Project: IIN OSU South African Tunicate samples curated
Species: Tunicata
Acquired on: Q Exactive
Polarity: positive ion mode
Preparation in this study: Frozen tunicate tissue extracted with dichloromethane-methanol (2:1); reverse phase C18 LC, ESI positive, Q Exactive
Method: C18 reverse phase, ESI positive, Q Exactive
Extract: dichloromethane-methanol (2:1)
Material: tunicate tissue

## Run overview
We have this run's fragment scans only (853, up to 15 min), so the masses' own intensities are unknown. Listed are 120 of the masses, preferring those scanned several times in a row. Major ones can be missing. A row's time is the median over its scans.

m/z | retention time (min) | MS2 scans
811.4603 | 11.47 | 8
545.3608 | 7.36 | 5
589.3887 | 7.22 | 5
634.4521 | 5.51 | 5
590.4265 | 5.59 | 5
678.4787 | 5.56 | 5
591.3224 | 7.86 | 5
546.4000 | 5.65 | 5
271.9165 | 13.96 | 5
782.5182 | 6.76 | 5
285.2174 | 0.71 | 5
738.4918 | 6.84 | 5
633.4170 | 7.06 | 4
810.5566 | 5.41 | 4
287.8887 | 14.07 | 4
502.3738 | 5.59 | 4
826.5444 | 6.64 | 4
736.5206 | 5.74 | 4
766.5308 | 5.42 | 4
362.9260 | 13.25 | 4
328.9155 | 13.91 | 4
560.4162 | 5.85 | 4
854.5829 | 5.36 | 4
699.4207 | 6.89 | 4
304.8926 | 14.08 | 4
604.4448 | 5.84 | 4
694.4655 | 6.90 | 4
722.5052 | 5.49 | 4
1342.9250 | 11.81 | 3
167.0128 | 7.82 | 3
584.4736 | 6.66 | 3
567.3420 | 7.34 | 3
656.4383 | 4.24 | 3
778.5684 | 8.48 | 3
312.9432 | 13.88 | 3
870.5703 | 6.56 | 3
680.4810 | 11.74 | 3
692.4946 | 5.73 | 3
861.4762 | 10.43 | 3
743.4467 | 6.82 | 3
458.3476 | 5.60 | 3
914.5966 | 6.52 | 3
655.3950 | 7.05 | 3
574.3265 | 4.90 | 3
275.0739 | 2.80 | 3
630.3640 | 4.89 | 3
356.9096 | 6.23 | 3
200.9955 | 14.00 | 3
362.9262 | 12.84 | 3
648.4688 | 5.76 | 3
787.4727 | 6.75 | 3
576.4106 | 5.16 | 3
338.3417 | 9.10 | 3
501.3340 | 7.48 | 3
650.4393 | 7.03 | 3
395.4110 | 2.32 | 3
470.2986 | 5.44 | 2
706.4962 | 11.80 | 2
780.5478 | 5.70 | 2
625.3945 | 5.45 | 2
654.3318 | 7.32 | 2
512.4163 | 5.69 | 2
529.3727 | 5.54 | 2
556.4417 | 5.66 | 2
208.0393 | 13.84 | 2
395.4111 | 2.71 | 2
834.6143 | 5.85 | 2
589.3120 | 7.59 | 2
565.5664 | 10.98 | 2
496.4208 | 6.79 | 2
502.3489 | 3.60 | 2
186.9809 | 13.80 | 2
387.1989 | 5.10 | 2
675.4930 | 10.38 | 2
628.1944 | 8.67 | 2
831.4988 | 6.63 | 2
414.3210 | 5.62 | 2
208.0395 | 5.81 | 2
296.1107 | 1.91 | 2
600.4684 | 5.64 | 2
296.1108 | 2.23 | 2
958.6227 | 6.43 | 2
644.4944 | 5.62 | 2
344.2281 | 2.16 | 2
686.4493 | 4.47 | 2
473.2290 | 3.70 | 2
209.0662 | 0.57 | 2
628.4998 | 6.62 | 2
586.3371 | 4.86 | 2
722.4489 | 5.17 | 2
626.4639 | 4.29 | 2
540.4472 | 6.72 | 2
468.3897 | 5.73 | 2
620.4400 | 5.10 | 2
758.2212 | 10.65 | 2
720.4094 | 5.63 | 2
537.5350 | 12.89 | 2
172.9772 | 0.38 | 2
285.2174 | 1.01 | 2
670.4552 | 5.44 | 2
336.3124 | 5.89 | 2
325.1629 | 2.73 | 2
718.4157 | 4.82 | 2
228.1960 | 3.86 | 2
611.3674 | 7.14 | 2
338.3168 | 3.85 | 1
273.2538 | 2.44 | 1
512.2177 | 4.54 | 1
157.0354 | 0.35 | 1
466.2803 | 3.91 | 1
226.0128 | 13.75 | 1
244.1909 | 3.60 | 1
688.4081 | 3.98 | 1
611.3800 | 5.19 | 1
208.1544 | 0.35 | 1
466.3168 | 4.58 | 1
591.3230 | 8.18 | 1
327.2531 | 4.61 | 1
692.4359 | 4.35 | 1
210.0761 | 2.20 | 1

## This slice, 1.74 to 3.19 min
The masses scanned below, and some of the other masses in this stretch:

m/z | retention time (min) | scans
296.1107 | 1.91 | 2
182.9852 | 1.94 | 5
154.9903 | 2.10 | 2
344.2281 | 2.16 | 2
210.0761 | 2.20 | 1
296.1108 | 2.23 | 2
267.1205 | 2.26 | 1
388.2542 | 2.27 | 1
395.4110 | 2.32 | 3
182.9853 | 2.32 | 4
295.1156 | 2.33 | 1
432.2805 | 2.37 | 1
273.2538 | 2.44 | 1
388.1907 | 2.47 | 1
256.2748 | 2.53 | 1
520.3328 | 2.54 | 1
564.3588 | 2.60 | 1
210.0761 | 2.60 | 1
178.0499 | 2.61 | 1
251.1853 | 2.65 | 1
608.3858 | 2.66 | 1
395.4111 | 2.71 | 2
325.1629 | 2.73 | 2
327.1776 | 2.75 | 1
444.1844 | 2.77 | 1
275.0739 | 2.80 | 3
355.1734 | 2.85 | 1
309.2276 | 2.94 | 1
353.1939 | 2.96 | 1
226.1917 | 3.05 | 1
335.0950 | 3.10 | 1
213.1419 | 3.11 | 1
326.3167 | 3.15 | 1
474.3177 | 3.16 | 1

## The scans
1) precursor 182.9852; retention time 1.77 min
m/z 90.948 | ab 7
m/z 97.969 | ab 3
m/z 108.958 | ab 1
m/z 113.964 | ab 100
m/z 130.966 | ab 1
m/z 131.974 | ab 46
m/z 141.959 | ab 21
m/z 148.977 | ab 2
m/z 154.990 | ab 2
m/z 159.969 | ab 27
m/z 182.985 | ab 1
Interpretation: Likely inorganic or metal-containing ion.

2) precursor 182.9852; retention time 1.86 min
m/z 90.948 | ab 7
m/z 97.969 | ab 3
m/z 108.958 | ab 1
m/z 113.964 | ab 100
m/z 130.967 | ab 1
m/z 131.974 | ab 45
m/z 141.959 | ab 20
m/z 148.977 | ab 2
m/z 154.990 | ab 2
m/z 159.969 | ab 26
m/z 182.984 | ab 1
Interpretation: Likely inorganic or metal-containing ion.

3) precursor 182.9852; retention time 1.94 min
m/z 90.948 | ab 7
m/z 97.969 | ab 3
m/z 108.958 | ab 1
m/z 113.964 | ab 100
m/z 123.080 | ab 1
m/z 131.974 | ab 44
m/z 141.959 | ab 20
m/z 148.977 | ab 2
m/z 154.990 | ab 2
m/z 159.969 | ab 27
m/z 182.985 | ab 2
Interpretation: Likely inorganic or metal-containing ion.

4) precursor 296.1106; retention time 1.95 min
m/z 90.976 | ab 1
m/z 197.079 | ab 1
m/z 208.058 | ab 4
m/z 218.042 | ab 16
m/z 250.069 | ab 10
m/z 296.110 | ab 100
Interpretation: Precursor loses C2H6O to 250.069. Tentative formulas, best first: C12H19NNaO6+ 0.18.

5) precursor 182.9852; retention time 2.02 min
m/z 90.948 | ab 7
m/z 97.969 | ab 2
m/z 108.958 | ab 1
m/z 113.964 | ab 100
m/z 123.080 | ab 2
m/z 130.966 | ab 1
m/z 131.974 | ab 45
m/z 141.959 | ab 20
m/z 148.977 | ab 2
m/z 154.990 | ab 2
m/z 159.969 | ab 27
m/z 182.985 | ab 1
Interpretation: Likely inorganic or metal-containing ion.

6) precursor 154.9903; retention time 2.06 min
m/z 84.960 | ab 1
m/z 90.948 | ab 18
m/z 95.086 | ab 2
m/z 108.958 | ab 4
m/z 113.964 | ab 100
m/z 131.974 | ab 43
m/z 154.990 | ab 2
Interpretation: Likely inorganic or metal-containing ion.

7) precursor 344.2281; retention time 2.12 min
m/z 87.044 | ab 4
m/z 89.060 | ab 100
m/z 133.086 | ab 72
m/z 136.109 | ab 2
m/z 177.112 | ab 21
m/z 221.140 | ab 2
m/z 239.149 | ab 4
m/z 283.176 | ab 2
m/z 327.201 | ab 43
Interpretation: Best structure, with high confidence: heptaethylene glycol, OCCOCCOCCOCCOCCOCCOCCO (C14H30O8, [M+NH4]+). Class: Organooxygen compounds.
Peak assignments: 87.044 C4H7O2+; 89.060 C4H9O2+ (piece *CCOCCO); 133.086 C6H13O3+ (piece *CCOCCOCCO); 177.112 C8H17O4+ (piece *CCOCCOCCOCCO); 239.149 C10H23O6+ (piece *OCCOCCOCCOCCOCCO); 327.201 C14H31O8+ (loss of NH3)
Chance of each structure for C14H30O8 [M+NH4]+: 96% heptaethylene glycol, OCCOCCOCCOCCOCCOCCOCCO; 4% something else

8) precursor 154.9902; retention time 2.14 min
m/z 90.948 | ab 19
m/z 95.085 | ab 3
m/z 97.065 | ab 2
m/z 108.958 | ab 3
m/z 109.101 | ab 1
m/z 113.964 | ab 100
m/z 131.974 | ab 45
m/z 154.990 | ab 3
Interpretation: Likely inorganic or metal-containing ion.

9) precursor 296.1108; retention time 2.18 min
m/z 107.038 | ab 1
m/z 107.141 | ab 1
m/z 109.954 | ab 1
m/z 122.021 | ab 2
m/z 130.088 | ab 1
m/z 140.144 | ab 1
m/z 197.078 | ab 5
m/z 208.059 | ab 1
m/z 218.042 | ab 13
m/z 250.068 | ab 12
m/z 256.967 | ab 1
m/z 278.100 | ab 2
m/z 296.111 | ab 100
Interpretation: C12H19NNaO6+; most likely C12H19NO6 as [M+Na]+. No structure assigned. This scan alone may not settle the call.
Peak assignments: 122.021 C4H5NNaO2+; 140.144 C9H18N+; 197.078 C8H14NaO4+ (loss of C4H5NO2); 250.068 C10H13NNaO5+ (loss of C2H6O); 278.100 C12H17NNaO5+ (loss of H2O); 296.111 C12H19NNaO6+ (precursor)

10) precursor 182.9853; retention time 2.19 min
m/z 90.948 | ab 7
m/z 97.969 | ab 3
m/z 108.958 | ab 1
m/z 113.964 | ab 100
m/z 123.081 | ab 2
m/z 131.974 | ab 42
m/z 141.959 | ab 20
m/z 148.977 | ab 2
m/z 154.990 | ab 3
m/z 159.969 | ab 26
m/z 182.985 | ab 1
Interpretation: Likely inorganic or metal-containing ion.

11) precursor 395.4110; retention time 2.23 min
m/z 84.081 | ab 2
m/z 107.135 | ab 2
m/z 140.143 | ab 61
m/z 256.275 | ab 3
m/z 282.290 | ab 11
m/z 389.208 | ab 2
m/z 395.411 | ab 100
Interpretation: [M+H]+ of C24H50N4, probably HALS: 61260-55-7, CC1(C)CC(NCCCCCCNC2CC(C)(C)NC(C)(C)C2)CC(C)(C)N1.
Peak assignments: 140.143 C9H18N+ (piece *C1CC(C)(C)NC(C)(C)C1); 256.275 C15H34N3+ (piece *NCCCCCCNC1CC(C)(C)NC(C)(C)C1); 282.290 C17H36N3+; 395.411 C24H51N4+ (precursor)
Chance of each structure for C24H50N4 [M+H]+: 74% HALS: 61260-55-7, CC1(C)CC(NCCCCCCNC2CC(C)(C)NC(C)(C)C2)CC(C)(C)N1; 5% CC1NC(C)(C)CC(NCCCCCCNC2CC(C)(C)NC(C)C2C)C1C; 21% something else

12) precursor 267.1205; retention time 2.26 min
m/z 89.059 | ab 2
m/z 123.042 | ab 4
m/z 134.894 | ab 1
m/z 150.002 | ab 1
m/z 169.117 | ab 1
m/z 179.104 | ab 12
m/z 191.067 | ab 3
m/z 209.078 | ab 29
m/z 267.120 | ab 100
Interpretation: C12H20NaO5+; most likely C12H20O5 as [M+Na]+. No structure assigned.
Peak assignments: 89.059 C4H9O2+; 123.042 C5H8NaO2+; 179.104 C9H16NaO2+ (loss of C3H4O3); 191.067 C9H12NaO3+ (loss of C3H8O2); 209.078 C9H14NaO4+ (loss of C3H6O); 267.120 C12H20NaO5+ (precursor)

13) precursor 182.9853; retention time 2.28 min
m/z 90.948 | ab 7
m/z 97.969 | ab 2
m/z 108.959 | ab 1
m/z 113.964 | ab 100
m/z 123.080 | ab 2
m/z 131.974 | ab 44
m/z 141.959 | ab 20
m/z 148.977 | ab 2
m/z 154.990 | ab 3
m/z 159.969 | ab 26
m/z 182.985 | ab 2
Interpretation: Likely inorganic or metal-containing ion.

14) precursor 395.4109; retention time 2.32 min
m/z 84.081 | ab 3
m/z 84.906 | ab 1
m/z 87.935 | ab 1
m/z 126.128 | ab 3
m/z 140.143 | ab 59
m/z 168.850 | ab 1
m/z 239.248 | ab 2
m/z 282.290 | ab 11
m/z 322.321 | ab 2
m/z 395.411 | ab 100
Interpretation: [M+H]+ of C24H50N4, probably HALS: 61260-55-7, CC1(C)CC(NCCCCCCNC2CC(C)(C)NC(C)(C)C2)CC(C)(C)N1.
Peak assignments: 84.081 C5H10N+ tetrahydropyridinium (piperidine type); 126.128 C8H16N+; 140.143 C9H18N+ (piece *C1CC(C)(C)NC(C)(C)C1); 239.248 C15H31N2+ (piece *CCCCCCNC1CC(C)(C)NC(C)(C)C1); 282.290 C17H36N3+; 395.411 C24H51N4+ (precursor)
Chance of each structure for C24H50N4 [M+H]+: 74% HALS: 61260-55-7, CC1(C)CC(NCCCCCCNC2CC(C)(C)NC(C)(C)C2)CC(C)(C)N1; 5% CC1NC(C)(C)CC(NCCCCCCNC2CC(C)(C)NC(C)C2C)C1C; 21% something else

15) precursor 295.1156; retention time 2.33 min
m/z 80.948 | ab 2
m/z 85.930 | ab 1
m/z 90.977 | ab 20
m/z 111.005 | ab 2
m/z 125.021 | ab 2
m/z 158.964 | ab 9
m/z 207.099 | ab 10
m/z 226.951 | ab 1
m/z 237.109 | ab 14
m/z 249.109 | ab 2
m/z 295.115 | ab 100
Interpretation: C13H20NaO6+; most likely C13H20O6 as [M+Na]+. No structure assigned.

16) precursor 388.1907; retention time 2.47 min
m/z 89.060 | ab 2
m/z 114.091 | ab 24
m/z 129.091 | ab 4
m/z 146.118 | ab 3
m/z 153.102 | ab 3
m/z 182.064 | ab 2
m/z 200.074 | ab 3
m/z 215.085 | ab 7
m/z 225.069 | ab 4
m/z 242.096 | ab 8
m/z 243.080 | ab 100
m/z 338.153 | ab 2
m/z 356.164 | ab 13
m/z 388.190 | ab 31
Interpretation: Tentative composition C17H30N3O5S+.
Peak assignments: 114.091 C6H12NO+; 129.091 C7H13O2+; 215.085 C9H15N2O2S+; 225.069 C10H13N2O2S+; 242.096 C10H16N3O2S+; 243.080 C10H15N2O3S+; 356.164 C16H26N3O4S+ (loss of CH4O); 388.190 C17H30N3O5S+ (precursor)

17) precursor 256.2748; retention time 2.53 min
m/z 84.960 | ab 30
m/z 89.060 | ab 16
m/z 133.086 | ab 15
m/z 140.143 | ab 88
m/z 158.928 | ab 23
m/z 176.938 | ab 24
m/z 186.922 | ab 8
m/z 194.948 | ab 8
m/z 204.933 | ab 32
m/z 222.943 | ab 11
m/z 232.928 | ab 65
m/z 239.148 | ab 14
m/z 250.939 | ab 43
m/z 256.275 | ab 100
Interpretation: Low-mass fragments fit 140.143 C9H18N+.

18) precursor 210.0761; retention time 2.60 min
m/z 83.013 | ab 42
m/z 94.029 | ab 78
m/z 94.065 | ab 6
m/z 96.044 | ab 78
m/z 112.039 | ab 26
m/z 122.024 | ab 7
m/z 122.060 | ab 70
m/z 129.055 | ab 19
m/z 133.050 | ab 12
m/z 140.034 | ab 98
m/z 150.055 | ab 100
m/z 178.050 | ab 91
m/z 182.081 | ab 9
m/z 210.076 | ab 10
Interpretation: C10H12NO4+; most likely C10H11NO4 as [M+H]+. No structure assigned.
Peak assignments: 83.013 C4H3O2+; 94.029 C5H4NO+; 94.065 C6H8N+; 96.044 C5H6NO+; 112.039 C5H6NO2+ (loss of C5H6O2); 122.024 C6H4NO2+ (loss of C4H8O2); 122.060 C7H8NO+ (loss of C3H4O3); 129.055 C6H9O3+ (loss of C4H3NO); 133.050 C5H9O4+ (loss of C5H3N); 140.034 C6H6NO3+ (loss of C4H6O); 150.055 C8H8NO2+ (loss of C2H4O2); 178.050 C9H8NO3+ (loss of CH4O); 182.081 C9H12NO3+ (loss of CO); 210.076 C10H12NO4+ (precursor)

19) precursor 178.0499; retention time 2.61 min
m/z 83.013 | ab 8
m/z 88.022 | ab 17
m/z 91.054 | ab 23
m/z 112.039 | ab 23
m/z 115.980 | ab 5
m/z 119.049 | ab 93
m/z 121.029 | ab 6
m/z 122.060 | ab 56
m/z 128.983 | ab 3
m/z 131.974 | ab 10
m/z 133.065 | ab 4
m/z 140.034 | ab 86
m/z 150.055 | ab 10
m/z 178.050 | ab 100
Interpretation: The ion is C9H8NO3+.
Peak assignments: 83.013 C4H3O2+ (loss of C5H5NO); 91.054 C7H7+ (loss of C2HNO3); 112.039 C5H6NO2+ (loss of C4H2O); 119.049 C8H7O+ (loss of CHNO2); 121.029 C7H5O2+ (loss of C2H3NO); 122.060 C7H8NO+ (loss of C2O2); 140.034 C6H6NO3+ (loss of C3H2); 150.055 C8H8NO2+ (loss of CO); 178.050 C9H8NO3+ (precursor)

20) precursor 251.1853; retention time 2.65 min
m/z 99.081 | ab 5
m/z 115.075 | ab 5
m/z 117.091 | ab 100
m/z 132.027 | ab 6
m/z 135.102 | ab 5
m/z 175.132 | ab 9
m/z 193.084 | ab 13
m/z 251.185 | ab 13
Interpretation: C12H27O5+; most likely C12H26O5 as [M+H]+. No structure assigned. Class: Organooxygen compounds.
Peak assignments: 99.081 C6H11O+; 115.075 C6H11O2+; 117.091 C6H13O2+; 135.102 C6H15O3+; 175.132 C9H19O3+ (loss of C3H8O2); 251.185 C12H27O5+ (precursor)
Chance of each structure for C12H26O5 [M+H]+: 29% CC(O)COCC(C)OC(C)COCC(C)O; 18% Tetrapropylene glycol, CC(O)COC(C)COC(C)COC(C)CO; 17% CC(O)COC(C)COCC(C)OCC(C)O; 9% 1-[2-[2-(2-hydroxypropoxy)propoxy]propoxy]propan-2-ol, CC(O)COCC(C)OCC(C)OCC(C)O; 9% 3-[3-[3-(3-hydroxypropoxy)propoxy]propoxy]propan-1-ol, OCCCOCCCOCCCOCCCO; 18% something else

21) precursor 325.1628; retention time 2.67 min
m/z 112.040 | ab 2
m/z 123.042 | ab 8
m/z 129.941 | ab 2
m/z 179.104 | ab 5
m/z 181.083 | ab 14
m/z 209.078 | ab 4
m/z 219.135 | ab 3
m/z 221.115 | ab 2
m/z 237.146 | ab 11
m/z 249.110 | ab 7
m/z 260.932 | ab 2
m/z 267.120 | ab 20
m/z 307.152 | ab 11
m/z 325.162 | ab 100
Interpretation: Precursor loses H2O to 307.152, C6H10O4 to 179.104. Tentative formulas, best first: C15H26NaO6+ 0.23.

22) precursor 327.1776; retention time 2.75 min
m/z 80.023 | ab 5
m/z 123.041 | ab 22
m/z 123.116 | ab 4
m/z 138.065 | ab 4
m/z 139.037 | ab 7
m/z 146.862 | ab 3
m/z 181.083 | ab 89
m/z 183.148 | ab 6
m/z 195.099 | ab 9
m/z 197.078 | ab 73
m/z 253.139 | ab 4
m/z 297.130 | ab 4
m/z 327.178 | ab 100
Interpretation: Tentative composition C15H28NaO6+.
Peak assignments: 123.041 C5H8NaO2+; 123.116 C9H15+; 139.037 C5H8NaO3+; 181.083 C8H14NaO3+; 195.099 C9H16NaO3+; 197.078 C8H14NaO4+; 297.130 C13H22NaO6+ (loss of C2H6); 327.178 C15H28NaO6+ (precursor)

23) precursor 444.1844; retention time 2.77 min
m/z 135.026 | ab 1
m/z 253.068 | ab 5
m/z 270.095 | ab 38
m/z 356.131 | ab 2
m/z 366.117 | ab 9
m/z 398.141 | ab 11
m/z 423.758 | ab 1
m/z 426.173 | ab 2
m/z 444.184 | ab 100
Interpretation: Precursor loses C2H6O to 398.141. Tentative formulas, best first: C24H30NO5S+ 0.90. The first would be C24H29NO5S as [M+H]+. If C24H30NO5S+: fragments: 426.173 C24H28NO4S+, 398.141 C22H24NO4S+, 366.117 C21H20NO3S+, 356.131 C20H22NO3S+, 270.095 C16H16NOS+, 253.068 C16H13OS+.

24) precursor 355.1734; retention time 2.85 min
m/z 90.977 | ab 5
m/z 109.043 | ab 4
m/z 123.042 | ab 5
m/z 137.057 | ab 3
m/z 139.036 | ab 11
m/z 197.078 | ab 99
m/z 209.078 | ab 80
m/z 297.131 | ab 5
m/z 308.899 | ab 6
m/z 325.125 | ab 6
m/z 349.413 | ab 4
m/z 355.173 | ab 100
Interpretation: Tentative formulas, best first: C16H28NaO7+ 0.23.

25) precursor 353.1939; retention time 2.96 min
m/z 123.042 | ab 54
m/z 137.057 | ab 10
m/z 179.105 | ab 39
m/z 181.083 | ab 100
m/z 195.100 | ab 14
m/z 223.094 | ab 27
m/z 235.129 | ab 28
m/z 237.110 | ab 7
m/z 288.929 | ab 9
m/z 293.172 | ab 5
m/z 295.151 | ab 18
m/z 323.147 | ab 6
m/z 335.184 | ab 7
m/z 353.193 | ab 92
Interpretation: C17H30NaO6+; most likely C17H30O6 as [M+Na]+. No structure assigned.
Peak assignments: 123.042 C5H8NaO2+; 137.057 C6H10NaO2+; 179.105 C9H16NaO2+; 181.083 C8H14NaO3+; 195.100 C9H16NaO3+; 223.094 C10H16NaO4+; 237.110 C11H18NaO4+; 293.172 C15H26NaO4+ (loss of C2H4O2); 295.151 C14H24NaO5+ (loss of C3H6O); 323.147 C15H24NaO6+ (loss of C2H6); 335.184 C17H28NaO5+ (loss of H2O); 353.193 C17H30NaO6+ (precursor)

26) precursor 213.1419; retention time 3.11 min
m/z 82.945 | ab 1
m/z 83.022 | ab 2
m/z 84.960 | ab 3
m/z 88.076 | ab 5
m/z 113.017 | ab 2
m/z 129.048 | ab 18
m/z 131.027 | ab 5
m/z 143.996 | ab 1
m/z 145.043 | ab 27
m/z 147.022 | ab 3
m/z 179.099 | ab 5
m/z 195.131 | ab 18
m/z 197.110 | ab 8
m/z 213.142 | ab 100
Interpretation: Precursor loses H2O to 195.131.

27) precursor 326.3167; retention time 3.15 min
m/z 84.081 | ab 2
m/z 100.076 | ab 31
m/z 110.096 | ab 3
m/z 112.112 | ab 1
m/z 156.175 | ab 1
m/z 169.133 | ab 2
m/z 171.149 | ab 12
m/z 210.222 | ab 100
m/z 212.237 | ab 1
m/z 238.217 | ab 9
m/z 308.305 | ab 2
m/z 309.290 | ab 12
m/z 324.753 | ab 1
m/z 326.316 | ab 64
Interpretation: C19H40N3O+; most likely C19H39N3O as [M+H]+. No structure assigned.
Peak assignments: 100.076 C5H10NO+; 171.149 C9H19N2O+; 210.222 C14H28N+; 238.217 C15H28NO+ (loss of C4H12N2); 309.290 C19H37N2O+ (loss of NH3); 326.316 C19H40N3O+ (precursor)
Chance of each structure for C19H39N3O [M+H]+: 18% CCCCCCCCCC1CC(O)=NCCCNCCCCN1 (in silico); 82% something else

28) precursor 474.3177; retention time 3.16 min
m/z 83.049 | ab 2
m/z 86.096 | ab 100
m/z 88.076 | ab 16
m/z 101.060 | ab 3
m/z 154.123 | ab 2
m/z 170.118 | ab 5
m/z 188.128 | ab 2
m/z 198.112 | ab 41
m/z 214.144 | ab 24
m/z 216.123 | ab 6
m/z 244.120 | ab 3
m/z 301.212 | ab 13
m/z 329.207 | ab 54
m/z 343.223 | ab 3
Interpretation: Low-mass fragments fit 170.118 C9H16NO2+, 88.076 C4H10NO+, 86.096 C5H12N+. Often a marker: 86.096 (leucine or isoleucine immonium); isomers are possible. Tentative formulas, best first: C23H44N3O7+ 0.21.

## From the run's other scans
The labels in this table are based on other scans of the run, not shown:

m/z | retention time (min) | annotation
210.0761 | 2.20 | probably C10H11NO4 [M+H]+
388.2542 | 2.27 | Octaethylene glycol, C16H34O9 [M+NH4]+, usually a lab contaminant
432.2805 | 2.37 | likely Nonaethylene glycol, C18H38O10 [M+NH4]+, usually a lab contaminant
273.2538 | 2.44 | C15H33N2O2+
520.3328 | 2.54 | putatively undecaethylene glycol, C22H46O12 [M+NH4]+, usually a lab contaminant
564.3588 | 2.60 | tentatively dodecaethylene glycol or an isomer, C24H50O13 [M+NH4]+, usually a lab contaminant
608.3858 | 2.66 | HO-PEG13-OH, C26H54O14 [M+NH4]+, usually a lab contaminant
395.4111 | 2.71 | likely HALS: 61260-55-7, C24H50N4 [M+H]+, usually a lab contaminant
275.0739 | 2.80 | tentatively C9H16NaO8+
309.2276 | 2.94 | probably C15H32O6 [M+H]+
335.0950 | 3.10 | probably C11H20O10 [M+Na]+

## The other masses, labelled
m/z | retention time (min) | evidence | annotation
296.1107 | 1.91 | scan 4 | unknown
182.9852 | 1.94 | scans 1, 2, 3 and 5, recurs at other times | probably an inorganic or metal-containing ion (perhaps background, or a peak's tail)
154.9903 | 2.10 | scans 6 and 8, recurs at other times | probably an inorganic or metal-containing ion (perhaps background, or a peak's tail)
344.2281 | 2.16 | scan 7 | heptaethylene glycol, C14H30O8 [M+NH4]+, usually a lab contaminant
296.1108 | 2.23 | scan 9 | probably C12H19NO6 [M+Na]+
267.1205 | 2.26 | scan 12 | probably C12H20O5 [M+Na]+
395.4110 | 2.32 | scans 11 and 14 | likely HALS: 61260-55-7, C24H50N4 [M+H]+, usually a lab contaminant
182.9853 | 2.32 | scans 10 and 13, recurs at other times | probably an inorganic or metal-containing ion (perhaps background, or a peak's tail)
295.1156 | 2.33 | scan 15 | probably C13H20O6 [M+Na]+
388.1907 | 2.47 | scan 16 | tentatively C17H30N3O5S+
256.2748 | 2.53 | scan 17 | unknown
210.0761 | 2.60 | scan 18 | probably C10H11NO4 [M+H]+
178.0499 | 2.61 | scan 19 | C9H8NO3+
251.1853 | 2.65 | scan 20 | probably C12H26O5 [M+H]+
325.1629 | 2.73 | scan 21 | unknown
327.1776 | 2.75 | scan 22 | tentatively C15H28NaO6+
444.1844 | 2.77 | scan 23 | unknown
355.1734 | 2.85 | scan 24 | unknown
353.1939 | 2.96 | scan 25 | probably C17H30O6 [M+Na]+
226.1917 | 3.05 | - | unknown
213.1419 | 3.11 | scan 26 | unknown
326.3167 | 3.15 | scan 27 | probably C19H39N3O [M+H]+
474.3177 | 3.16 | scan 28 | unknown